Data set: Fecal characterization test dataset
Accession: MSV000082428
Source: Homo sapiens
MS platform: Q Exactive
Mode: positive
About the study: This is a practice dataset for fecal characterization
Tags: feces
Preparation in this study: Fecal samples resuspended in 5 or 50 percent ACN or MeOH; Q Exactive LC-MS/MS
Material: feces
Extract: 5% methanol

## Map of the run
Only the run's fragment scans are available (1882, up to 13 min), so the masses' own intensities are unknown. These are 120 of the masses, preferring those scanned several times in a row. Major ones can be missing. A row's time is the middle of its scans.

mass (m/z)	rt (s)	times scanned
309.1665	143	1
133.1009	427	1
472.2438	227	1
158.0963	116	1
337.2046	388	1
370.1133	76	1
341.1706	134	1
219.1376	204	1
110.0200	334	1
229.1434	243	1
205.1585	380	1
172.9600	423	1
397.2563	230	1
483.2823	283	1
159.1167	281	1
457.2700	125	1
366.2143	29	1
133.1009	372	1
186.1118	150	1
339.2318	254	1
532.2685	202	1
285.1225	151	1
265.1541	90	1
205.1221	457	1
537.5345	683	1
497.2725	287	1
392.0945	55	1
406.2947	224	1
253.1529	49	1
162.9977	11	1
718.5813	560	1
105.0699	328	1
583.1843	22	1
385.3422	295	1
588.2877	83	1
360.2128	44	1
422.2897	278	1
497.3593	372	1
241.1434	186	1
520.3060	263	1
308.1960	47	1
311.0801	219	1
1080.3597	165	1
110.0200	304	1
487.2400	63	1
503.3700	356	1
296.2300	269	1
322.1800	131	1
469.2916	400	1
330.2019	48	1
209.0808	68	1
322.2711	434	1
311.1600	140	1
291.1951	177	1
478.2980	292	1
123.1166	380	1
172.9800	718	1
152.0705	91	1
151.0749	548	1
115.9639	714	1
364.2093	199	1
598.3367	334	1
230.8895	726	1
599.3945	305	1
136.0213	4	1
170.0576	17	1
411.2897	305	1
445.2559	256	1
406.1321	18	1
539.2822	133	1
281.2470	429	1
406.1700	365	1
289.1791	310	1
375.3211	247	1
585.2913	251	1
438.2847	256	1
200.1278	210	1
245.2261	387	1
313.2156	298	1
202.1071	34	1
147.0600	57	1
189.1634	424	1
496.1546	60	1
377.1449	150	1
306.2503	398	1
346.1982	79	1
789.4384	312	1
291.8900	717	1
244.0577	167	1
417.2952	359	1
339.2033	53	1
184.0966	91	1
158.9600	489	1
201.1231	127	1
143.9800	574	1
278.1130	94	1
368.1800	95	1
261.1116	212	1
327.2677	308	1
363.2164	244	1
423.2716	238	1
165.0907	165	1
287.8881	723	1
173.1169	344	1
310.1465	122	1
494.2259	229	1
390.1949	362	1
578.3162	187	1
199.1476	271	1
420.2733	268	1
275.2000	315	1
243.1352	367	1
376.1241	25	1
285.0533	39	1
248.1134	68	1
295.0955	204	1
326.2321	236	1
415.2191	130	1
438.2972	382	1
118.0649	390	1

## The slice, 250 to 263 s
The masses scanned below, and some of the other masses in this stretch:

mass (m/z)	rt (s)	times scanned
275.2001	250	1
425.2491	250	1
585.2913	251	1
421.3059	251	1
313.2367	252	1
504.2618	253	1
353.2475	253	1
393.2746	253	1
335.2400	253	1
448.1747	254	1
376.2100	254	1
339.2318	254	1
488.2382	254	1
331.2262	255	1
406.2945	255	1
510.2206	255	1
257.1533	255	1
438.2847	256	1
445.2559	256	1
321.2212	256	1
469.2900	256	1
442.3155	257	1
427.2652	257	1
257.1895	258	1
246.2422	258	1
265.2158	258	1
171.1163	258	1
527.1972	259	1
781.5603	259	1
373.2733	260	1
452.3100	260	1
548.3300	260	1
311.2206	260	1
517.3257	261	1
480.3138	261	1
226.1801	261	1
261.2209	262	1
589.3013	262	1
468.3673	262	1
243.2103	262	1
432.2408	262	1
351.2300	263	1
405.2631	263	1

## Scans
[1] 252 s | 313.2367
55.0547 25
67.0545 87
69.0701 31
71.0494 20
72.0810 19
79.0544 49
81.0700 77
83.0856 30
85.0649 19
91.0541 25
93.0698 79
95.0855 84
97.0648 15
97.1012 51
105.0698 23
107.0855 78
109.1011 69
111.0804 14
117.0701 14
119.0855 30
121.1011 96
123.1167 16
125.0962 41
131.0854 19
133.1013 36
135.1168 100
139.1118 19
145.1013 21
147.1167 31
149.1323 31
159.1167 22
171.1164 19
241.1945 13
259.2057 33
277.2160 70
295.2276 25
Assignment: Tentatively the lipid FA 18:1;O3 (C18H34O5, [M+H-H2O]+).
Assigned peaks: 295.2276 = C18H31O3+ loss of H2O | 277.2160 = C18H29O2+ loss of 2 H2O | 259.2057 = C18H27O+ loss of 3 H2O | 241.1945 = C18H25+ | 171.1164 = C13H15+ | 159.1167 = C12H15+ | 149.1323 = C11H17+ | 147.1167 = C11H15+ | 145.1013 = C11H13+ | 139.1118 = C9H15O+ | 135.1168 = C10H15+ | 133.1013 = C10H13+ | 131.0854 = C10H11+ | 125.0962 = C8H13O+ | 123.1167 = C9H15+ | 121.1011 = C9H13+ | 119.0855 = C9H11+ | 117.0701 = C9H9+ | 111.0804 = C7H11O+ | 109.1011 = C8H13+ | 107.0855 = C8H11+ | 105.0698 = C8H9+ | 97.1012 = C7H13+ | 97.0648 = C6H9O+ | 95.0855 = C7H11+ | 93.0698 = C7H9+ | 91.0541 = C7H7+ | 85.0649 = C5H9O+ | 83.0856 = C6H11+ | 81.0700 = C6H9+ | 79.0544 = C6H7+ | 71.0494 = C4H7O+ | 69.0701 = C5H9+ | 67.0545 = C5H7+ | 55.0547 = C4H7+

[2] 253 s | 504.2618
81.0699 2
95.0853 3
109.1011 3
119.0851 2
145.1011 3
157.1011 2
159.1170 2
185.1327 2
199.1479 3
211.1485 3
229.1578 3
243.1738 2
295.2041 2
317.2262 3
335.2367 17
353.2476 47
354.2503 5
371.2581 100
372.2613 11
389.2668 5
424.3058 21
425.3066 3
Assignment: Ion formula probably C24H42NO8S+.

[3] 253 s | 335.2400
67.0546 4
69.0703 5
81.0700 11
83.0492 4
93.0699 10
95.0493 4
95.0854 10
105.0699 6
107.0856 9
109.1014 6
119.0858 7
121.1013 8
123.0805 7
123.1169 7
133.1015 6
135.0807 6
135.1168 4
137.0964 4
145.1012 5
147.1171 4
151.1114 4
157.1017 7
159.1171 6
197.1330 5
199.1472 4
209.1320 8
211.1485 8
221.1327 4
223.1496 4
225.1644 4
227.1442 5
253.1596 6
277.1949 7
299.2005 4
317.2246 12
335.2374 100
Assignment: Low-mass fragments fit 159.1171 C12H15+, 151.1114 C10H15O+, 147.1171 C11H15+, 145.1012 C11H13+, 137.0964 C9H13O+, 135.1168 C10H15+, 135.0807 C9H11O+, 133.1015 C10H13+, 123.1169 C9H15+, 123.0805 C8H11O+, 121.1013 C9H13+, 119.0858 C9H11+, 109.1014 C8H13+, 107.0856 C8H11+, 105.0699 C8H9+, 95.0854 C7H11+, 95.0493 C6H7O+, 93.0699 C7H9+, 83.0492 C5H7O+, 81.0700 C6H9+, 69.0703 C5H9+, 67.0546 C5H7+. No formula scored well. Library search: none.

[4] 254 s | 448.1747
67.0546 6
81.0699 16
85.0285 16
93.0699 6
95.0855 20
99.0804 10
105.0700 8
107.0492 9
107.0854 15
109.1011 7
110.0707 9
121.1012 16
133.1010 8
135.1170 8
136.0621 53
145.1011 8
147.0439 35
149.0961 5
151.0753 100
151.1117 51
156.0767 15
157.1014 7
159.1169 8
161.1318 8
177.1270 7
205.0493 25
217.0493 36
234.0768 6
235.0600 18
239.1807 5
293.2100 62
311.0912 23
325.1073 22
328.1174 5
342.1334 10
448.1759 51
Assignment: The ion is C26H26NO6+. This scan alone may not settle the call.
Assigned peaks: 448.1759 = precursor | 342.1334 = C19H20NO5+ | 328.1174 = C18H18NO5+ | 325.1073 = C19H17O5+ | 311.0912 = C18H15O5+ | 235.0600 = C12H11O5+ | 234.0768 = C12H12NO4+ | 217.0493 = C12H9O4+ | 205.0493 = C11H9O4+ | 177.1270 = C12H17O+ | 161.1318 = C12H17+ | 159.1169 = C12H15+ | 157.1014 = C12H13+ | 151.1117 = C10H15O+ | 151.0753 = C9H11O2+ | 149.0961 = C10H13O+ | 147.0439 = C9H7O2+ | 145.1011 = C11H13+ | 135.1170 = C10H15+ | 133.1010 = C10H13+ | 121.1012 = C9H13+ | 109.1011 = C8H13+ | 107.0854 = C8H11+ | 107.0492 = C7H7O+ | 105.0700 = C8H9+ | 99.0804 = C6H11O+ | 95.0855 = C7H11+ | 93.0699 = C7H9+ | 85.0285 = C4H5O2+ | 81.0699 = C6H9+ | 67.0546 = C5H7+

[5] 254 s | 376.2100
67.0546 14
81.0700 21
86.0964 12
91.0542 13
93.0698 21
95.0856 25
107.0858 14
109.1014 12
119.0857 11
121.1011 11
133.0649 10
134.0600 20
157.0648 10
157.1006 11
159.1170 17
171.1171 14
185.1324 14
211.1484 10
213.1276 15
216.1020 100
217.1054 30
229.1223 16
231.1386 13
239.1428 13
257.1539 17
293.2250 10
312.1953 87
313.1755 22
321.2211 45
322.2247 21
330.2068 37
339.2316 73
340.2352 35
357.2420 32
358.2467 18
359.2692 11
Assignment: Losses from the precursor: CH2O2 + H2O to 312.1953. Low-mass fragments fit 171.1171 C13H15+, 159.1170 C12H15+, 157.1006 C12H13+, 121.1011 C9H13+, 119.0857 C9H11+, 109.1014 C8H13+, 107.0858 C8H11+, 95.0856 C7H11+, 93.0698 C7H9+, 91.0542 C7H7+, 86.0964 C5H12N+, 81.0700 C6H9+, 67.0546 C5H7+. No formula scored well. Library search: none.

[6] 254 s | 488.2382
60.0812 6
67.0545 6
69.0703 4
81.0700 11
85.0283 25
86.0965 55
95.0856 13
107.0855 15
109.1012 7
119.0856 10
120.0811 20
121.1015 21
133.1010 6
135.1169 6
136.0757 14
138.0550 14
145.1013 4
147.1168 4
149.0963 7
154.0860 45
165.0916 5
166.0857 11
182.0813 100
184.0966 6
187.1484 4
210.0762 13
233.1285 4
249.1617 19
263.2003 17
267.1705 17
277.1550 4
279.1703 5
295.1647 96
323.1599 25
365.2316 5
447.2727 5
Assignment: Ion formula probably C25H34N3O7+.
Assigned peaks: 323.1599 = C16H23N2O5+ | 295.1647 = C15H23N2O4+ | 279.1703 = C15H23N2O3+ | 277.1550 = C15H21N2O3+ | 267.1705 = C14H23N2O3+ | 263.2003 = C17H27O2+ | 233.1285 = C13H17N2O2+ | 210.0762 = C10H12NO4+ | 187.1484 = C14H19+ | 184.0966 = C9H14NO3+ | 182.0813 = C9H12NO3+ | 166.0857 = C9H12NO2+ | 165.0916 = C10H13O2+ | 154.0860 = C8H12NO2+ | 149.0963 = C10H13O+ | 147.1168 = C11H15+ | 145.1013 = C11H13+ | 138.0550 = C7H8NO2+ | 136.0757 = C8H10NO+ | 135.1169 = C10H15+ | 133.1010 = C10H13+ | 121.1015 = C9H13+ | 120.0811 = C8H10N+ | 119.0856 = C9H11+ | 109.1012 = C8H13+ | 107.0855 = C8H11+ | 95.0856 = C7H11+ | 86.0965 = C5H12N+ | 85.0283 = C4H5O2+ | 81.0700 = C6H9+ | 69.0703 = C5H9+ | 67.0545 = C5H7+ | 60.0812 = C3H10N+

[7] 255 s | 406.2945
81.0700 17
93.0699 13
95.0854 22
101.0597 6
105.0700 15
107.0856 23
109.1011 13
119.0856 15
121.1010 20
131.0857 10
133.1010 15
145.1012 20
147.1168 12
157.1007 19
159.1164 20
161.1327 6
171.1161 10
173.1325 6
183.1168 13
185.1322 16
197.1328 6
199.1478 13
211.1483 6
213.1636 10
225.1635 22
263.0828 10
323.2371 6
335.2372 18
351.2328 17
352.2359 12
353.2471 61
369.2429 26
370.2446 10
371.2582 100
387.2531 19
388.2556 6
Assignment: Likely formula C24H36O4 ([M+NH4]+, ion C24H40NO4+).
Assigned peaks: 371.2582 = C24H35O3+ loss of H2O + NH3 | 353.2471 = C24H33O2+ loss of 2 H2O + NH3 | 335.2372 = C24H31O+ | 323.2371 = C23H31O+ | 213.1636 = C16H21+ | 211.1483 = C16H19+ | 199.1478 = C15H19+ | 197.1328 = C15H17+ | 185.1322 = C14H17+ | 183.1168 = C14H15+ | 173.1325 = C13H17+ | 171.1161 = C13H15+ | 161.1327 = C12H17+ | 159.1164 = C12H15+ | 157.1007 = C12H13+ | 147.1168 = C11H15+ | 145.1012 = C11H13+ | 133.1010 = C10H13+ | 131.0857 = C10H11+ | 121.1010 = C9H13+ | 119.0856 = C9H11+ | 109.1011 = C8H13+ | 107.0856 = C8H11+ | 105.0700 = C8H9+ | 101.0597 = C5H9O2+ | 95.0854 = C7H11+ | 93.0699 = C7H9+ | 81.0700 = C6H9+

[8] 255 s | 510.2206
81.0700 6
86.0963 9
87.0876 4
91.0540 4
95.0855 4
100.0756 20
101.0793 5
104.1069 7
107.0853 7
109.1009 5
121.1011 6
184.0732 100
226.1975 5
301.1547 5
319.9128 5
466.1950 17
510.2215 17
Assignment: Low-mass fragments fit 121.1011 C9H13+, 107.0853 C8H11+, 104.1069 C5H14NO+, 100.0756 C5H10NO+, 86.0963 C5H12N+, 81.0700 C6H9+. Ranked ion formulas (unconfirmed): C25H33N3NaO7+ 0.36. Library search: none.

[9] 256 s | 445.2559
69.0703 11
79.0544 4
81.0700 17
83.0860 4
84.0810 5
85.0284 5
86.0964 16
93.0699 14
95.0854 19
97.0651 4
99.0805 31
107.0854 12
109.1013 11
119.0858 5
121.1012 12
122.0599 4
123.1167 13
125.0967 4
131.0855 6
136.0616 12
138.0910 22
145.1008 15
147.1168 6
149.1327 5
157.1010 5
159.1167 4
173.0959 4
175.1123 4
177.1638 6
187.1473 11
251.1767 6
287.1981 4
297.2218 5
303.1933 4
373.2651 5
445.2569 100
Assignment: Low-mass fragments fit 159.1167 C12H15+, 157.1010 C12H13+, 149.1327 C11H17+, 147.1168 C11H15+, 145.1008 C11H13+, 138.0910 C8H12NO+, 136.0616 C5H6N5+, 131.0855 C10H11+, 123.1167 C9H15+, 122.0599 C7H8NO+, 121.1012 C9H13+, 119.0858 C9H11+, 109.1013 C8H13+, 107.0854 C8H11+, 99.0805 C6H11O+, 97.0651 C6H9O+, 95.0854 C7H11+, 93.0699 C7H9+, 86.0964 C5H12N+, 85.0284 C4H5O2+, 84.0810 C5H10N+, 83.0860 C6H11+, 81.0700 C6H9+, 79.0544 C6H7+, 69.0703 C5H9+. Possible markers: 136.0616 (protonated adenine), 86.0964 (leucine or isoleucine immonium), 84.0810 (lysine or pipecolate immonium). No formula scored well. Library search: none.

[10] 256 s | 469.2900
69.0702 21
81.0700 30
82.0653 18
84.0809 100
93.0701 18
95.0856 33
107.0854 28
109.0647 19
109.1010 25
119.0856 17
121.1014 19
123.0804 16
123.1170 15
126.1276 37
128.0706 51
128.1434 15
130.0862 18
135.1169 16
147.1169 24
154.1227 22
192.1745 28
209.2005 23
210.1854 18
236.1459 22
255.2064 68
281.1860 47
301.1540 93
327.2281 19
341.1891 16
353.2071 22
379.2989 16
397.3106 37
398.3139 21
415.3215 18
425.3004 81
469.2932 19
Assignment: Losses from the precursor: CO2 to 425.3004. Low-mass fragments fit 154.1227 C9H16NO+, 147.1169 C11H15+, 135.1169 C10H15+, 130.0862 C6H12NO2+, 128.1434 C8H18N+, 128.0706 C6H10NO2+, 126.1276 C8H16N+, 123.1170 C9H15+, 123.0804 C8H11O+, 121.1014 C9H13+, 119.0856 C9H11+, 109.1010 C8H13+, 109.0647 C7H9O+, 107.0854 C8H11+, 95.0856 C7H11+, 93.0701 C7H9+, 84.0809 C5H10N+, 82.0653 C5H8N+, 81.0700 C6H9+, 69.0702 C5H9+. Possible markers: 84.0809 (lysine or pipecolate immonium). Ranked ion formulas (unconfirmed): C24H41N2O7+ 0.33. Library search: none.

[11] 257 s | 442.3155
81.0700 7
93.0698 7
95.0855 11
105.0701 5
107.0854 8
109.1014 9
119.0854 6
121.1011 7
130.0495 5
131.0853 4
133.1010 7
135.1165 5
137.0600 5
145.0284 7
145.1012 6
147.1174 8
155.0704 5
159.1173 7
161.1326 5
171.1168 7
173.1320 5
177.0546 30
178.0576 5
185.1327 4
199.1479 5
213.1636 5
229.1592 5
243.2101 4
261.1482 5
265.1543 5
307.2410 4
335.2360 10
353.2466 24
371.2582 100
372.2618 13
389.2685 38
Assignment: Tentatively alpha-Phocaecholic acid, CC(CC(O)C(=O)O)C1CCC2C3C(O)CC4CC(O)CCC4(C)C3CC(O)C12C or a related isomer (C24H40O6, [M+NH4]+). Class: Steroids and steroid derivatives.
Possible structures for C24H40O6 [M+NH4]+ (probability): alpha-Phocaecholic acid, CC(CC(O)C(=O)O)C1CCC2C3C(O)CC4CC(O)CCC4(C)C3CC(O)C12C: 30% | CC(CC(O)C(=O)O)C1CC(O)C2C3C(O)CC4CC(O)CCC4(C)C3CCC12C: 11% | 1b,3a,7b-Trihydroxy-5b-cholanoic acid, CC12CCC3C(C(O)CC4CC(O)CC(O)C43C)C1CCC2C(O)CCCC(=O)O: 8% | CC(CCC(=O)O)C1CCC2C3C(O)CC4CC(O)CCC4(CO)C3CC(O)C12C: 4% | CC(CCC(=O)O)C1(O)CCC2C3C(O)CC4CC(O)CCC4(C)C3CC(O)C21C: 3% | not listed: 44%
Assigned peaks: 389.2685 = C24H37O4+ loss of 2 H2O + NH3 | 371.2582 = C24H35O3+ | 353.2466 = C24H33O2+ | 307.2410 = C23H31+ | 243.2101 = C18H27+ | 229.1592 = C16H21O+ | 213.1636 = C16H21+ | 199.1479 = C15H19+ | 185.1327 = C14H17+ | 177.0546 = C10H9O3+ | 173.1320 = C13H17+ | 171.1168 = C13H15+ | 161.1326 = C12H17+ | 159.1173 = C12H15+ | 155.0704 = C8H11O3+ | 147.1174 = C11H15+ | 145.1012 = C11H13+ | 145.0284 = C9H5O2+ | 137.0600 = C8H9O2+ | 135.1165 = C10H15+ | 133.1010 = C10H13+ | 131.0853 = C10H11+ | 121.1011 = C9H13+ | 119.0854 = C9H11+ | 109.1014 = C8H13+ | 107.0854 = C8H11+ | 105.0701 = C8H9+ | 95.0855 = C7H11+ | 93.0698 = C7H9+ | 81.0700 = C6H9+

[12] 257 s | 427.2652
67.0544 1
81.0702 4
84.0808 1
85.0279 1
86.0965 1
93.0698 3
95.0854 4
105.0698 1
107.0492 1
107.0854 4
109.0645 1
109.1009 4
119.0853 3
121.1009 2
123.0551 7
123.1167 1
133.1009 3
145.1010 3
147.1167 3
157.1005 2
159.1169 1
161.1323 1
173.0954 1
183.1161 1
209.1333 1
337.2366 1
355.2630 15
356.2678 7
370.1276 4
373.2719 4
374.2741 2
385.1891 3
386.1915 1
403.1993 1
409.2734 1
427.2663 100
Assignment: Low-mass fragments fit 161.1323 C12H17+, 159.1169 C12H15+, 147.1167 C11H15+, 145.1010 C11H13+, 133.1009 C10H13+, 123.1167 C9H15+, 123.0551 C6H7N2O+, 121.1009 C9H13+, 119.0853 C9H11+, 109.1009 C8H13+, 109.0645 C7H9O+, 107.0854 C8H11+, 107.0492 C7H7O+, 105.0698 C8H9+, 95.0854 C7H11+, 93.0698 C7H9+, 86.0965 C5H12N+, 85.0279 C4H5O2+, 84.0808 C5H10N+, 81.0702 C6H9+, 67.0544 C5H7+. No formula scored well. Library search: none.

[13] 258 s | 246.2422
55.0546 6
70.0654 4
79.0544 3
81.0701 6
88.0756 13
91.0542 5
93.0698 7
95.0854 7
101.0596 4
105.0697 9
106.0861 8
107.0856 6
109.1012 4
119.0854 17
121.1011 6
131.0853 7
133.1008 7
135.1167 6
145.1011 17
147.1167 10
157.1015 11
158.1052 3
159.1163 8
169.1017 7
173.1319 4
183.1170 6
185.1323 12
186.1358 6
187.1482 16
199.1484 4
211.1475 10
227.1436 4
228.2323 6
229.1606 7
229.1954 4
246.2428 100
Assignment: Ion formula probably C14H32NO2+.

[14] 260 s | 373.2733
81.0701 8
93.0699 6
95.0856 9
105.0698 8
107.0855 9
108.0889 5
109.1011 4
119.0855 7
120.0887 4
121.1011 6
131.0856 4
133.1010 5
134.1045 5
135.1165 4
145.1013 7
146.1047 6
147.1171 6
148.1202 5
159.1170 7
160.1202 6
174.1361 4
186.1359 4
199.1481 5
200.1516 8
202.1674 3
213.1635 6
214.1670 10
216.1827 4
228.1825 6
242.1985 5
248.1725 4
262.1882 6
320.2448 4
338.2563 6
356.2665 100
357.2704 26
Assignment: Ion formula probably C24H37O3+. Much of the strong signal is not assigned to this ion.

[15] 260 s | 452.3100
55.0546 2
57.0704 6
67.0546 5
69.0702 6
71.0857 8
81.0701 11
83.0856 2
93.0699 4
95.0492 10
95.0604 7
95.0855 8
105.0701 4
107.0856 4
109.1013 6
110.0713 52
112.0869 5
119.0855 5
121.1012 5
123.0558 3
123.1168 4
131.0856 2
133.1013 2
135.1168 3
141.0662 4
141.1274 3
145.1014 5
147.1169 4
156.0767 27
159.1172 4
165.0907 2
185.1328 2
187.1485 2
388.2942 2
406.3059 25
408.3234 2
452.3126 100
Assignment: Likely formula C24H41N3O5 ([M+H]+, ion C24H42N3O5+). This scan alone may not settle the call.
Possible structures for C24H41N3O5 [M+H]+ (probability): O=C(O)CCCCCCCCCCCCCCCCC(=O)NC(Cc1cnc[nH]1)C(=O)O (in silico): 17% | not listed: 83%
Assigned peaks: 452.3126 = precursor | 406.3059 = C23H40N3O3+ loss of CH2O2 | 159.1172 = C12H15+ | 156.0767 = C6H10N3O2+ | 147.1169 = C11H15+ | 145.1014 = C11H13+ | 141.1274 = C9H17O+ | 141.0662 = C6H9N2O2+ | 135.1168 = C10H15+ | 123.1168 = C9H15+ | 123.0558 = C6H7N2O+ | 121.1012 = C9H13+ | 119.0855 = C9H11+ | 112.0869 = C5H10N3+ | 110.0713 = C5H8N3+ | 109.1013 = C8H13+ | 107.0856 = C8H11+ | 105.0701 = C8H9+ | 95.0855 = C7H11+ | 95.0604 = C5H7N2+ | 95.0492 = C6H7O+ | 93.0699 = C7H9+ | 81.0701 = C6H9+ | 71.0857 = C5H11+ | 69.0702 = C5H9+ | 67.0546 = C5H7+ | 57.0704 = C4H9+

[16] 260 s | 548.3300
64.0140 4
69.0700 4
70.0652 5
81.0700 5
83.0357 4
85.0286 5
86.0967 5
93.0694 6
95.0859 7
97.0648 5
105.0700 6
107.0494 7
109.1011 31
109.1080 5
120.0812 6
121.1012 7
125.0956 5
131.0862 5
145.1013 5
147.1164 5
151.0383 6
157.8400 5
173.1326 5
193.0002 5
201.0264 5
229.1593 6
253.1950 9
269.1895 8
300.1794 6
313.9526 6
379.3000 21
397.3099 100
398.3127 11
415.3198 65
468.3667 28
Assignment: Low-mass fragments fit 173.1326 C13H17+, 147.1164 C11H15+, 145.1013 C11H13+, 121.1012 C9H13+, 120.0812 C8H10N+, 109.1011 C8H13+, 107.0494 C7H7O+, 105.0700 C8H9+, 97.0648 C6H9O+, 95.0859 C7H11+, 93.0694 C7H9+, 86.0967 C5H12N+, 81.0700 C6H9+, 70.0652 C4H8N+. No formula scored well. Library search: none.

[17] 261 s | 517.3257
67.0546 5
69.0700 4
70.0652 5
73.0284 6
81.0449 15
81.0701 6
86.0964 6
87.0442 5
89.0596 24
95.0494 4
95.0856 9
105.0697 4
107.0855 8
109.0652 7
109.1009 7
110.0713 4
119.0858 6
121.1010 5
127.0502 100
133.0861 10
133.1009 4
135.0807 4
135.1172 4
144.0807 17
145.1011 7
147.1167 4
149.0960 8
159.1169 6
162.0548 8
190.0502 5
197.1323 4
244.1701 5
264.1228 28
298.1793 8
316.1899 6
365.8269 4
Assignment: Ion formula probably C29H45N2O6+. This ion alone may not settle the call.
Assigned peaks: 316.1899 = C19H26NO3+ | 298.1793 = C19H24NO2+ | 264.1228 = C14H18NO4+ | 244.1701 = C16H22NO+ | 197.1323 = C15H17+ | 190.0502 = C10H8NO3+ | 162.0548 = C9H8NO2+ | 159.1169 = C12H15+ | 149.0960 = C10H13O+ | 147.1167 = C11H15+ | 145.1011 = C11H13+ | 144.0807 = C10H10N+ | 135.1172 = C10H15+ | 135.0807 = C9H11O+ | 133.1009 = C10H13+ | 127.0502 = C5H7N2O2+ | 121.1010 = C9H13+ | 119.0858 = C9H11+ | 109.1009 = C8H13+ | 109.0652 = C7H9O+ | 107.0855 = C8H11+ | 105.0697 = C8H9+ | 95.0856 = C7H11+ | 95.0494 = C6H7O+ | 87.0442 = C4H7O2+ | 86.0964 = C5H12N+ | 81.0701 = C6H9+ | 81.0449 = C4H5N2+ | 73.0284 = C3H5O2+ | 70.0652 = C4H8N+ | 69.0700 = C5H9+ | 67.0546 = C5H7+

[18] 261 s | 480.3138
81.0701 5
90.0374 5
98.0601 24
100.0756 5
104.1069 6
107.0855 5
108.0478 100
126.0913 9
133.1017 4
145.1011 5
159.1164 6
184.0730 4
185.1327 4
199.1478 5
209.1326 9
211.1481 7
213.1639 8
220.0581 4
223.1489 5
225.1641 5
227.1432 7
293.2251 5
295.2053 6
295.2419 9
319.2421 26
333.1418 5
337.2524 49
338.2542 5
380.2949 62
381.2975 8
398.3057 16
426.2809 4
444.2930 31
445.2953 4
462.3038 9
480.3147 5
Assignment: Ion formula probably C27H46NO4S+. Class: Steroids and steroid derivatives.
Assigned peaks: 480.3147 = precursor | 462.3038 = C27H44NO3S+ loss of H2O | 444.2930 = C27H42NO2S+ loss of 2 H2O | 426.2809 = C27H40NOS+ loss of 3 H2O | 398.3057 = C26H40NO2+ | 380.2949 = C26H38NO+ | 337.2524 = C24H33O+ | 319.2421 = C24H31+ | 295.2419 = C22H31+ | 227.1432 = C16H19O+ | 225.1641 = C17H21+ | 223.1489 = C17H19+ | 213.1639 = C16H21+ | 211.1481 = C16H19+ | 209.1326 = C16H17+ | 199.1478 = C15H19+ | 185.1327 = C14H17+ | 159.1164 = C12H15+ | 145.1011 = C11H13+ | 133.1017 = C10H13+ | 126.0913 = C7H12NO+ | 108.0478 = C3H10NOS+ | 107.0855 = C8H11+ | 104.1069 = C5H14NO+ | 100.0756 = C5H10NO+ | 98.0601 = C5H8NO+ | 90.0374 = C3H8NS+ | 81.0701 = C6H9+

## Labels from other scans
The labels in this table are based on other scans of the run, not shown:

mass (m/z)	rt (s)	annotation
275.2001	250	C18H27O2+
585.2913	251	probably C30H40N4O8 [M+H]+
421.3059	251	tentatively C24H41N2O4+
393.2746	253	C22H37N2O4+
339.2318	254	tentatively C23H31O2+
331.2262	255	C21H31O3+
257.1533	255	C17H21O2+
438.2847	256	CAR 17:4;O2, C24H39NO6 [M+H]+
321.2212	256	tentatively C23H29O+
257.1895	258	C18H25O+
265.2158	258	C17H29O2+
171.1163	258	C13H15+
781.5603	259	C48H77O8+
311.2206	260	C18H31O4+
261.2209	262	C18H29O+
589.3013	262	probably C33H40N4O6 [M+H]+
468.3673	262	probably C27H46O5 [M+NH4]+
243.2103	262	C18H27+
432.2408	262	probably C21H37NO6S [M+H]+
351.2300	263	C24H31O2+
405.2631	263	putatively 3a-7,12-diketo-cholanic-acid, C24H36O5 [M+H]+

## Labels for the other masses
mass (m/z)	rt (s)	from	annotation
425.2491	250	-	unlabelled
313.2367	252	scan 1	tentatively FA 18:1;O3, C18H34O5 [M+H-H2O]+
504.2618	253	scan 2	tentatively C24H42NO8S+
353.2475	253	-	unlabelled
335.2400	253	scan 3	unlabelled
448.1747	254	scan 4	probably C26H26NO6+
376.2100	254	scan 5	unlabelled
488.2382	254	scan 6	tentatively C25H34N3O7+
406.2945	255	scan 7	probably C24H36O4 [M+NH4]+
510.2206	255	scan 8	unlabelled
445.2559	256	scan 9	unlabelled
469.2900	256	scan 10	unlabelled
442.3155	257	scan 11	tentatively alpha-Phocaecholic acid or an isomer, C24H40O6 [M+NH4]+
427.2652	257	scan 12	unlabelled
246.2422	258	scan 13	tentatively C14H32NO2+
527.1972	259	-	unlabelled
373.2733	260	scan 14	tentatively C24H37O3+ (the spectrum may be mixed)
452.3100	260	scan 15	probably C24H41N3O5 [M+H]+
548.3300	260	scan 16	unlabelled
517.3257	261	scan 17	tentatively C29H45N2O6+
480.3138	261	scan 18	tentatively C27H46NO4S+
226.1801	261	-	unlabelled